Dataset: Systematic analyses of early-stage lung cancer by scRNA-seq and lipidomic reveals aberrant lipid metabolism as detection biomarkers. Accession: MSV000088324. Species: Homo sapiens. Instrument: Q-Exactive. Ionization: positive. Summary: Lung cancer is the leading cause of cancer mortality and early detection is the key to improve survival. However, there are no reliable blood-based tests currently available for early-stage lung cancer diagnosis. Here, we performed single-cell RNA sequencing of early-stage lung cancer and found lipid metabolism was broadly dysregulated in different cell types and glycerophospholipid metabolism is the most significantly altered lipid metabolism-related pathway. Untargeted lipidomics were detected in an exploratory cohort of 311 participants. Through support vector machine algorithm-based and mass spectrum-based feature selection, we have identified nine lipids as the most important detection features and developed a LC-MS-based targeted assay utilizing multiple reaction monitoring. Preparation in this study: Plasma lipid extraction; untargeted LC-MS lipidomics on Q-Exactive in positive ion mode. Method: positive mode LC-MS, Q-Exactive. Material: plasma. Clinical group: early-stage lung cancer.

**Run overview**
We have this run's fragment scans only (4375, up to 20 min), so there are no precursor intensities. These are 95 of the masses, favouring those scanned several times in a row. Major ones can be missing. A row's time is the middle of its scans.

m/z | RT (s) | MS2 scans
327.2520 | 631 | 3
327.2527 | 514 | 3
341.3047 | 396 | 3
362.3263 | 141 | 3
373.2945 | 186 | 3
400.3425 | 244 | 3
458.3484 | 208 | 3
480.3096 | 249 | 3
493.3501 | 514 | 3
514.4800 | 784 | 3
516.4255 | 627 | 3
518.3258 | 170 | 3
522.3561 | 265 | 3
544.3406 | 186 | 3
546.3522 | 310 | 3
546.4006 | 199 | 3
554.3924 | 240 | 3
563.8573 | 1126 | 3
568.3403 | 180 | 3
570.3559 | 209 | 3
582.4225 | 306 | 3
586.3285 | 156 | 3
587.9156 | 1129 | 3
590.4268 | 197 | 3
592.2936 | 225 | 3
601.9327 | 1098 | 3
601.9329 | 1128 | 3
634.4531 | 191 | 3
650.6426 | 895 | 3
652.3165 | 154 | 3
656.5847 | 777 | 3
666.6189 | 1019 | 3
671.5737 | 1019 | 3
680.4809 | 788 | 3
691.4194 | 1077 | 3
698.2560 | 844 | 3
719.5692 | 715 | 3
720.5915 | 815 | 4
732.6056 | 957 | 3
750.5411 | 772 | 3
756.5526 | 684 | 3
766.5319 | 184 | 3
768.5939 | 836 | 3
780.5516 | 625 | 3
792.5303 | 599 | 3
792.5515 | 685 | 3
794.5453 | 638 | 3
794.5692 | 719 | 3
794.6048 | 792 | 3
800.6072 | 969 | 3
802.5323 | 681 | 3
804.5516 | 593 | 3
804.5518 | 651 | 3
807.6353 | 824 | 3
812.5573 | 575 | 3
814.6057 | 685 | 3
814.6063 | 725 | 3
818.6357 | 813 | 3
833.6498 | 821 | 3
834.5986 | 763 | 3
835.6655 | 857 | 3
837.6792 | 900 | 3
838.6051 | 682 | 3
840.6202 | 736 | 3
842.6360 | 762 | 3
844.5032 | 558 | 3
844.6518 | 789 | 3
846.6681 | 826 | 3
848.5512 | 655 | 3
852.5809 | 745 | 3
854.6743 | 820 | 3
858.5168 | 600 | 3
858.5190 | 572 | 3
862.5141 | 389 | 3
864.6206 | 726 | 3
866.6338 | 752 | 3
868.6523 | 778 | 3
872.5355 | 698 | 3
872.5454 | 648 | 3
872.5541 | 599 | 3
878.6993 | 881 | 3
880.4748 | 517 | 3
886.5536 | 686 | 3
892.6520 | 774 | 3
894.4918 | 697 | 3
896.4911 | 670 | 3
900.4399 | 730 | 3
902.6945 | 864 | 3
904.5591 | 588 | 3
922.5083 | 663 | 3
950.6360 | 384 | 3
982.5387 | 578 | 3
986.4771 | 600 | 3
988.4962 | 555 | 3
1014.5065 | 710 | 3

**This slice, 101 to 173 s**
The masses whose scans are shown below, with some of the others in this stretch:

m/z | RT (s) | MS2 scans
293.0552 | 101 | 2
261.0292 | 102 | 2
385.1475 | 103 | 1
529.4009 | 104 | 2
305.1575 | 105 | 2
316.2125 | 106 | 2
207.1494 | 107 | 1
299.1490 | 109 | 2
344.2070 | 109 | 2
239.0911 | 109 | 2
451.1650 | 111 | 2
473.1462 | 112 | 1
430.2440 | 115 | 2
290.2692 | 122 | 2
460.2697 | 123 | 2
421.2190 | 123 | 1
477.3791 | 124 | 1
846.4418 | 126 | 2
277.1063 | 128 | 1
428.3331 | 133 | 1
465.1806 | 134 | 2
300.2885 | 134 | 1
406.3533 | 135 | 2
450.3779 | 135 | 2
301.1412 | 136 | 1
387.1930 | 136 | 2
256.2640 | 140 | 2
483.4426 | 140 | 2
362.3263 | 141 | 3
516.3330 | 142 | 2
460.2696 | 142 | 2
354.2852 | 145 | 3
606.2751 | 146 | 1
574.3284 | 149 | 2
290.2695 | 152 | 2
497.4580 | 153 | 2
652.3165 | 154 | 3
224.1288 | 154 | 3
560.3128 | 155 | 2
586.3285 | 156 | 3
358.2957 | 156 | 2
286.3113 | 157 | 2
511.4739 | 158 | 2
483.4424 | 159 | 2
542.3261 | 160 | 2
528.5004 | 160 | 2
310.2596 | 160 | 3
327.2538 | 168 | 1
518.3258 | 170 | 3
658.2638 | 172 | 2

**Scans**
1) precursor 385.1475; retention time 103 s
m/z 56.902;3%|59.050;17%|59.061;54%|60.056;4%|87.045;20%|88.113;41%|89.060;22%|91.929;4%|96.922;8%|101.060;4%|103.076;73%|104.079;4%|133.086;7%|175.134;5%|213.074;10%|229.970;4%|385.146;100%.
C16H26NaO9+; most likely C16H26O9 as [M+Na]+. No structure assigned. Likely class: Carboxylic acids and derivatives.
Chance of each structure for C16H26O9 [M+Na]+:
  O=C(O)CCCCC(=O)OCCOC(=O)CCCCC(=O)OCCO (in silico): 10%
  other: 90%
Peak formulas, by exact mass:
  385.146 C16H26NaO9+ precursor
  213.074 C8H14NaO5+
  175.134 C9H19O3+
  133.086 C6H13O3+
  103.076 C5H11O2+
  101.060 C5H9O2+
  89.060 C4H9O2+
  87.045 C4H7O2+
  59.050 C3H7O+

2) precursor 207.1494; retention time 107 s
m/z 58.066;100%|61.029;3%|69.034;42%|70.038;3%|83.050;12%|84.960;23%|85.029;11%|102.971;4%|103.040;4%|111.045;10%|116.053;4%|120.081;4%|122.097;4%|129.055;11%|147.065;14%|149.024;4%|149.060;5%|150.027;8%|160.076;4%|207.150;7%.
C12H19N2O+; most likely C12H18N2O as [M+H]+. No structure assigned.
Chance of each structure for C12H18N2O [M+H]+:
  Norlidocaine, CCNCC(=O)Nc1c(C)cccc1C: 23%
  2-amino-2',6'-butyroxylidide, CCC(N)C(=O)Nc1c(C)cccc1C: 4%
  2-(dimethylamino)-N-(2,6-dimethylphenyl)acetamide, Cc1cccc(C)c1NC(=O)CN(C)C: 4%
  other: 69%
Peak formulas, by exact mass:
  207.150 C12H19N2O+ precursor
  120.081 C8H10N+ (C4H9NO lost)
  83.050 C5H7O+
  69.034 C4H5O+
  58.066 C3H8N+

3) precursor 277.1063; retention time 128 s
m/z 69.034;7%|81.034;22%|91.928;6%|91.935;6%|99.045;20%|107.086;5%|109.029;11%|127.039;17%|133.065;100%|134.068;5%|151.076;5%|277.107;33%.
Level 3: related to the [M+H]+ ion of a known compound, CCc1ccc(C(=O)Oc2coc(CO)cc2=O)cc1, with +H2 (+2.0157 Da). 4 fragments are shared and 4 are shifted. Formula C15H16O5, [M+H]+. The formula is firmer than the structure.
Peak formulas, by exact mass:
  277.107 C15H17O5+ precursor
  151.076 C9H11O2+
  133.065 C9H9O+
  127.039 C6H7O3+
  107.086 C8H11+
  99.045 C5H7O2+
  69.034 C4H5O+

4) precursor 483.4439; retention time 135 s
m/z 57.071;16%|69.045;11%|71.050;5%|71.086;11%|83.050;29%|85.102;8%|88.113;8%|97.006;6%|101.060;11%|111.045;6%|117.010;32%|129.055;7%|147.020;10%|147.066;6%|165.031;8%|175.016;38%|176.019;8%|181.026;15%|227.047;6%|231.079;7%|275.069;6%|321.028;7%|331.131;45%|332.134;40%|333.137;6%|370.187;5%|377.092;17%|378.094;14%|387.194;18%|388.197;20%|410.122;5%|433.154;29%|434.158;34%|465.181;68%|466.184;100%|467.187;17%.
Best ion formula, uncertain: C30H59O4+. This scan alone may not settle the call. Much of the strong signal is not assigned to this ion.

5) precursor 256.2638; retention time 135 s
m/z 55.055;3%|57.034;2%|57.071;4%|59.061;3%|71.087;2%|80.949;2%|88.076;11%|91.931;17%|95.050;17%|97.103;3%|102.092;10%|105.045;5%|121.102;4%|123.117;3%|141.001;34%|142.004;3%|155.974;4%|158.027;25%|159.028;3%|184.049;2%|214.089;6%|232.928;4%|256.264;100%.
Best ion formula, uncertain: C16H34NO+.

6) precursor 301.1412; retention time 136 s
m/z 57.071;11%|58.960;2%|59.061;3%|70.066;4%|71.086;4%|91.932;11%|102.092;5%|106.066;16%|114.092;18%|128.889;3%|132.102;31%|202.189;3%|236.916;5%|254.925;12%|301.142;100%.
Low-mass fragments fit 106.066 C7H8N+, 71.086 C5H11+, 70.066 C4H8N+, 59.061 C2H7N2+, 57.071 C4H9+. No formula scored well. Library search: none.

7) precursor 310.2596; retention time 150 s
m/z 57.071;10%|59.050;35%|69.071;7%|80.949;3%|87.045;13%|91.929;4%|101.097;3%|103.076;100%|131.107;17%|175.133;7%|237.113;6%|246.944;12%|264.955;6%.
C15H36NO5+; most likely C15H32O5 as [M+NH4]+. No structure assigned. Likely class: Organooxygen compounds.
Chance of each structure for C15H32O5 [M+NH4]+:
  CCCCOCCOCCOCOCCOCCCC (in silico): 19%
  other: 81%
Peak formulas, by exact mass:
  131.107 C7H15O2+
  103.076 C5H11O2+
  87.045 C4H7O2+
  69.071 C5H9+
  59.050 C3H7O+
  57.071 C4H9+

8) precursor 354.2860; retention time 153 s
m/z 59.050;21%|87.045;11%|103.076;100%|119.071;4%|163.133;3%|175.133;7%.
C17H40NO6+; most likely C17H36O6 as [M+NH4]+. No structure assigned. Likely class: Organooxygen compounds.
Chance of each structure for C17H36O6 [M+NH4]+:
  CCCCOCCOCCOCOCCOCCOCCCC: 42%
  other: 58%
Peak formulas, by exact mass:
  175.133 C9H19O3+
  103.076 C5H11O2+
  87.045 C4H7O2+
  59.050 C3H7O+

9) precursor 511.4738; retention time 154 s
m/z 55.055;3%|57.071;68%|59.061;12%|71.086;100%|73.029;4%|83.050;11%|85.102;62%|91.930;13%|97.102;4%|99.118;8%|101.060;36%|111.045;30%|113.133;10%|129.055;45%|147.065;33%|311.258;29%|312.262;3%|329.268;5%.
The ion is C32H63O4+. Likely class: Fatty Acyls.
Peak formulas, by exact mass:
  329.268 C19H37O4+
  311.258 C19H35O3+
  147.065 C6H11O4+
  129.055 C6H9O3+
  113.133 C8H17+
  111.045 C6H7O2+
  101.060 C5H9O2+
  99.118 C7H15+
  85.102 C6H13+
  83.050 C5H7O+
  71.086 C5H11+
  57.071 C4H9+

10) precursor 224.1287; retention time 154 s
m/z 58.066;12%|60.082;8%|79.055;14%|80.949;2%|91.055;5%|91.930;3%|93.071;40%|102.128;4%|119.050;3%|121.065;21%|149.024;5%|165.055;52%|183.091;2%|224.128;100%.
The ion is C12H18NO3+.
Chance of each structure for C12H18NO3 [M]+:
  tyrosine betaine, C[N+](C)(C)C(Cc1ccc(O)cc1)C(=O)O: 10%
  C[N+](C)(C)CC(OC(=O)O)c1ccccc1 (in silico): 5%
  other: 85%
Peak formulas, by exact mass:
  224.128 C12H18NO3+ precursor
  165.055 C9H9O3+ (C3H9N lost)
  121.065 C8H9O+
  119.050 C8H7O+
  93.071 C7H9+
  91.055 C7H7+
  79.055 C6H7+
  60.082 C3H10N+
  58.066 C3H8N+

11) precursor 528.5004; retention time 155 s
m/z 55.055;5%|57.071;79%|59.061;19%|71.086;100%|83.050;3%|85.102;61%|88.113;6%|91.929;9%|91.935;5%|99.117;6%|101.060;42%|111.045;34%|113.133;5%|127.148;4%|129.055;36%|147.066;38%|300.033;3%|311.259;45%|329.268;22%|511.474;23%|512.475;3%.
C32H66NO4+; most likely C32H62O4 as [M+NH4]+. No structure assigned. Likely class: Fatty Acyls.
Chance of each structure for C32H62O4 [M+NH4]+:
  bis(11-methyldodecyl) hexanedioate, CC(C)CCCCCCCCCCOC(=O)CCCCC(=O)OCCCCCCCCCCC(C)C: 23%
  ditridecyl hexanedioate, CCCCCCCCCCCCCOC(=O)CCCCC(=O)OCCCCCCCCCCCCC: 6%
  bis(3-butylnonyl) hexanedioate, CCCCCCC(CCCC)CCOC(=O)CCCCC(=O)OCCC(CCCC)CCCCCC: 5%
  other: 66%
Peak formulas, by exact mass:
  511.474 C32H63O4+ (NH3 lost)
  329.268 C19H37O4+
  147.066 C6H11O4+
  129.055 C6H9O3+
  113.133 C8H17+
  111.045 C6H7O2+
  101.060 C5H9O2+
  99.117 C7H15+
  85.102 C6H13+
  71.086 C5H11+
  57.071 C4H9+
  55.055 C4H7+

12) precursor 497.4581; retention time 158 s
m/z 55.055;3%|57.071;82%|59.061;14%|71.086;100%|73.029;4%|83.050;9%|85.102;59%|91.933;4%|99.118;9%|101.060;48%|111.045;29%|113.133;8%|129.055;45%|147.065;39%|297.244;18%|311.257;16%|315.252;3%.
The ion is C31H61O4+. Likely class: Fatty Acyls.
Peak formulas, by exact mass:
  311.257 C19H35O3+
  297.244 C18H33O3+
  147.065 C6H11O4+
  129.055 C6H9O3+
  113.133 C8H17+
  111.045 C6H7O2+
  101.060 C5H9O2+
  99.118 C7H15+
  85.102 C6H13+
  83.050 C5H7O+
  71.086 C5H11+
  57.071 C4H9+

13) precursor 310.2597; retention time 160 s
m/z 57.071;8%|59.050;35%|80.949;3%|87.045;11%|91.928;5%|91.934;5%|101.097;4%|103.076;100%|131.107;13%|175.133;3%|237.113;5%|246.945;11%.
C15H36NO5+; most likely C15H32O5 as [M+NH4]+. No structure assigned. Likely class: Organooxygen compounds.
Chance of each structure for C15H32O5 [M+NH4]+:
  CCCCOCCOCCOCOCCOCCCC (in silico): 19%
  other: 81%
Peak formulas, by exact mass:
  131.107 C7H15O2+
  103.076 C5H11O2+
  87.045 C4H7O2+
  59.050 C3H7O+
  57.071 C4H9+

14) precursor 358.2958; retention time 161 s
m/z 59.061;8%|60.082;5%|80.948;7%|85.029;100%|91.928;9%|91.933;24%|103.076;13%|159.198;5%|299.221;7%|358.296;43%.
Lipid: CAR 13:0 (C20H39NO4, [M+H]+).
Peak formulas, by exact mass:
  358.296 C20H40NO4+ precursor
  299.221 C17H31O4+ (C3H9N lost)
  103.076 C5H11O2+
  85.029 C4H5O2+
  60.082 C3H10N+

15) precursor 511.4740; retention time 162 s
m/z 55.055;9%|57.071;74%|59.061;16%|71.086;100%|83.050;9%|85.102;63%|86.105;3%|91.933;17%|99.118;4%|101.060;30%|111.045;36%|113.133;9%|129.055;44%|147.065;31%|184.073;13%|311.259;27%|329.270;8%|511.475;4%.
The ion is C32H63O4+. Likely class: Fatty Acyls.
Peak formulas, by exact mass:
  511.475 C32H63O4+ precursor
  329.270 C19H37O4+
  311.259 C19H35O3+
  147.065 C6H11O4+
  129.055 C6H9O3+
  113.133 C8H17+
  111.045 C6H7O2+
  101.060 C5H9O2+
  85.102 C6H13+
  83.050 C5H7O+
  71.086 C5H11+
  57.071 C4H9+
  55.055 C4H7+

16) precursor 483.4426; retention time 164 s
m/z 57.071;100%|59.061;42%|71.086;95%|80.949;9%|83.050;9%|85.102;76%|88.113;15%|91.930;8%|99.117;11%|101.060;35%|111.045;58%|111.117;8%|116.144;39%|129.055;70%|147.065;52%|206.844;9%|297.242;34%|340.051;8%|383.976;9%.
C30H59O4+; most likely C30H58O4 as [M+H]+. No structure assigned. Likely class: Fatty Acyls.
Chance of each structure for C30H58O4 [M+H]+:
  bis(10-methylundecyl) hexanedioate, CC(C)CCCCCCCCCOC(=O)CCCCC(=O)OCCCCCCCCCC(C)C: 24%
  didodecyl hexanedioate, CCCCCCCCCCCCOC(=O)CCCCC(=O)OCCCCCCCCCCCC: 9%
  bis(2-ethyldecyl) hexanedioate, CCCCCCCCC(CC)COC(=O)CCCCC(=O)OCC(CC)CCCCCCCC: 5%
  bis(2-butyloctyl) hexanedioate, CCCCCCC(CCCC)COC(=O)CCCCC(=O)OCC(CCCC)CCCCCC: 4%
  other: 58%
Peak formulas, by exact mass:
  297.242 C18H33O3+
  147.065 C6H11O4+
  129.055 C6H9O3+
  111.117 C8H15+
  111.045 C6H7O2+
  101.060 C5H9O2+
  99.117 C7H15+
  85.102 C6H13+
  83.050 C5H7O+
  71.086 C5H11+
  57.071 C4H9+

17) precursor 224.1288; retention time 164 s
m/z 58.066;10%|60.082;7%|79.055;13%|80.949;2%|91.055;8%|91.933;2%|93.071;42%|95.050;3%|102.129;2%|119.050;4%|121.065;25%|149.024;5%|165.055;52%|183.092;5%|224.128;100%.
The ion is C12H18NO3+.
Chance of each structure for C12H18NO3 [M]+:
  tyrosine betaine, C[N+](C)(C)C(Cc1ccc(O)cc1)C(=O)O: 10%
  C[N+](C)(C)CC(OC(=O)O)c1ccccc1 (in silico): 5%
  other: 85%
Peak formulas, by exact mass:
  224.128 C12H18NO3+ precursor
  165.055 C9H9O3+ (C3H9N lost)
  121.065 C8H9O+
  119.050 C8H7O+
  95.050 C6H7O+
  93.071 C7H9+
  91.055 C7H7+
  79.055 C6H7+
  60.082 C3H10N+
  58.066 C3H8N+

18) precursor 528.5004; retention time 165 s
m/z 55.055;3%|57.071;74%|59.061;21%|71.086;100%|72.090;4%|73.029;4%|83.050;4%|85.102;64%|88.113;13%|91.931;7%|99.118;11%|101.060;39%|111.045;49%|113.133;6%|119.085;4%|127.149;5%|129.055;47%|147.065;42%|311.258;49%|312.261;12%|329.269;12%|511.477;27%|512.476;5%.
C32H66NO4+; most likely C32H62O4 as [M+NH4]+. No structure assigned. Likely class: Fatty Acyls.
Chance of each structure for C32H62O4 [M+NH4]+:
  bis(11-methyldodecyl) hexanedioate, CC(C)CCCCCCCCCCOC(=O)CCCCC(=O)OCCCCCCCCCCC(C)C: 23%
  ditridecyl hexanedioate, CCCCCCCCCCCCCOC(=O)CCCCC(=O)OCCCCCCCCCCCCC: 6%
  bis(3-butylnonyl) hexanedioate, CCCCCCC(CCCC)CCOC(=O)CCCCC(=O)OCCC(CCCC)CCCCCC: 5%
  other: 66%
Peak formulas, by exact mass:
  511.477 C32H63O4+ (NH3 lost)
  329.269 C19H37O4+
  147.065 C6H11O4+
  129.055 C6H9O3+
  127.149 C9H19+
  113.133 C8H17+
  111.045 C6H7O2+
  101.060 C5H9O2+
  99.118 C7H15+
  85.102 C6H13+
  83.050 C5H7O+
  71.086 C5H11+
  57.071 C4H9+

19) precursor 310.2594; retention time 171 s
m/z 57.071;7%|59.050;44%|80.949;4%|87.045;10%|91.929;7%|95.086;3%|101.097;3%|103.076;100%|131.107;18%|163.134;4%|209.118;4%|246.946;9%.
C15H36NO5+; most likely C15H32O5 as [M+NH4]+. No structure assigned. Likely class: Organooxygen compounds.
Chance of each structure for C15H32O5 [M+NH4]+:
  CCCCOCCOCCOCOCCOCCCC (in silico): 19%
  other: 81%
Peak formulas, by exact mass:
  131.107 C7H15O2+
  103.076 C5H11O2+
  87.045 C4H7O2+
  59.050 C3H7O+
  57.071 C4H9+

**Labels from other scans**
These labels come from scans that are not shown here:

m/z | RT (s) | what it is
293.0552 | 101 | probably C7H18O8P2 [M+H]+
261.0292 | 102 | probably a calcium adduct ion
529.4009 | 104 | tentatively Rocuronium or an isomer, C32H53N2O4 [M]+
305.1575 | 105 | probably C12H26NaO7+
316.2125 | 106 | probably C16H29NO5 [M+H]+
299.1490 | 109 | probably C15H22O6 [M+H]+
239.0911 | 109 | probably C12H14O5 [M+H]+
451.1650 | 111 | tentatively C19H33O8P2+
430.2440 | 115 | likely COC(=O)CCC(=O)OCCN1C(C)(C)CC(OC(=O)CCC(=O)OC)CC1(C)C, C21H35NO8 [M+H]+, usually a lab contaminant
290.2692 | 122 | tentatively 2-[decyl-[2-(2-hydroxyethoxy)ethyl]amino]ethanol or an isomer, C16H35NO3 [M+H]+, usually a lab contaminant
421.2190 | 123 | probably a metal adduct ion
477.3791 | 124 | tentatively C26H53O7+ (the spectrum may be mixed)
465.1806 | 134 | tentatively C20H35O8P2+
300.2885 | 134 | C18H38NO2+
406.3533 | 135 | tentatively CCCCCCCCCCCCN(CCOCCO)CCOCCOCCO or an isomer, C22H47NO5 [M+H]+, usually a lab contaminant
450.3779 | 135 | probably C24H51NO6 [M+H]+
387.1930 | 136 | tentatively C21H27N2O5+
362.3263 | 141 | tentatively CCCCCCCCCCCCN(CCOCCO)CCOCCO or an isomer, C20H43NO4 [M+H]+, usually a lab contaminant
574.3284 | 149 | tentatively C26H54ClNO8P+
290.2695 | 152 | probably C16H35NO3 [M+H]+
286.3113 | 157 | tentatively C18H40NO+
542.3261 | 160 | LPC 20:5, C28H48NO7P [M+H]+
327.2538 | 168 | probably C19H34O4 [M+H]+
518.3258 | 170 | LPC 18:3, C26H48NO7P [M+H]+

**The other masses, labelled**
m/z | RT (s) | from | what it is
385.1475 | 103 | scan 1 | probably C16H26O9 [M+Na]+
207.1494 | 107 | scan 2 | probably C12H18N2O [M+H]+
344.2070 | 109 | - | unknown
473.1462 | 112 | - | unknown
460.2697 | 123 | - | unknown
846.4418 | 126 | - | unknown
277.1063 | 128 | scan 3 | probably C15H16O5 [M+H]+
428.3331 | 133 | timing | probably [M+Na]+ of the molecule that gives 406.3533 (tentatively CCCCCCCCCCCCN(CCOCCO)CCOCCOCCO or an isomer), usually a lab contaminant
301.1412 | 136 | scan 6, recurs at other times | unknown (perhaps background, or a peak's tail)
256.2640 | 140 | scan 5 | tentatively C16H34NO+
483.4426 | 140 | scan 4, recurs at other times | tentatively C30H59O4+ (the spectrum may be mixed) (perhaps background, or a peak's tail)
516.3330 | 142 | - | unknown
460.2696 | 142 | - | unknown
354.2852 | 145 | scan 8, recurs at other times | probably C17H36O6 [M+NH4]+ (perhaps background, or a peak's tail)
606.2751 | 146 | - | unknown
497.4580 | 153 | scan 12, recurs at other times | C31H61O4+ (perhaps background, or a peak's tail)
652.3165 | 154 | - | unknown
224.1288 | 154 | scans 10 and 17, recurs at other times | C12H18NO3+ (perhaps background, or a peak's tail)
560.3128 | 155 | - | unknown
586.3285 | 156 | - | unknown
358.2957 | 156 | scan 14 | CAR 13:0, C20H39NO4 [M+H]+
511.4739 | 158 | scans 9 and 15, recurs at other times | C32H63O4+ (perhaps background, or a peak's tail)
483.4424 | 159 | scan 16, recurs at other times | probably C30H58O4 [M+H]+ (perhaps background, or a peak's tail)
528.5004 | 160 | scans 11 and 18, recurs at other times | probably C32H62O4 [M+NH4]+ (perhaps background, or a peak's tail)
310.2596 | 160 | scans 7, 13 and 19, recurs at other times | probably C15H32O5 [M+NH4]+ (perhaps background, or a peak's tail)
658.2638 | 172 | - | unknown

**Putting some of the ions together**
- At 135 s, 2 masses probably come from one molecule, tentatively CCCCCCCCCCCCN(CCOCCO)CCOCCOCCO or an isomer (C22H47NO5), usually a lab contaminant: 406.3533 [M+H]+ and 428.3331 [M+Na]+.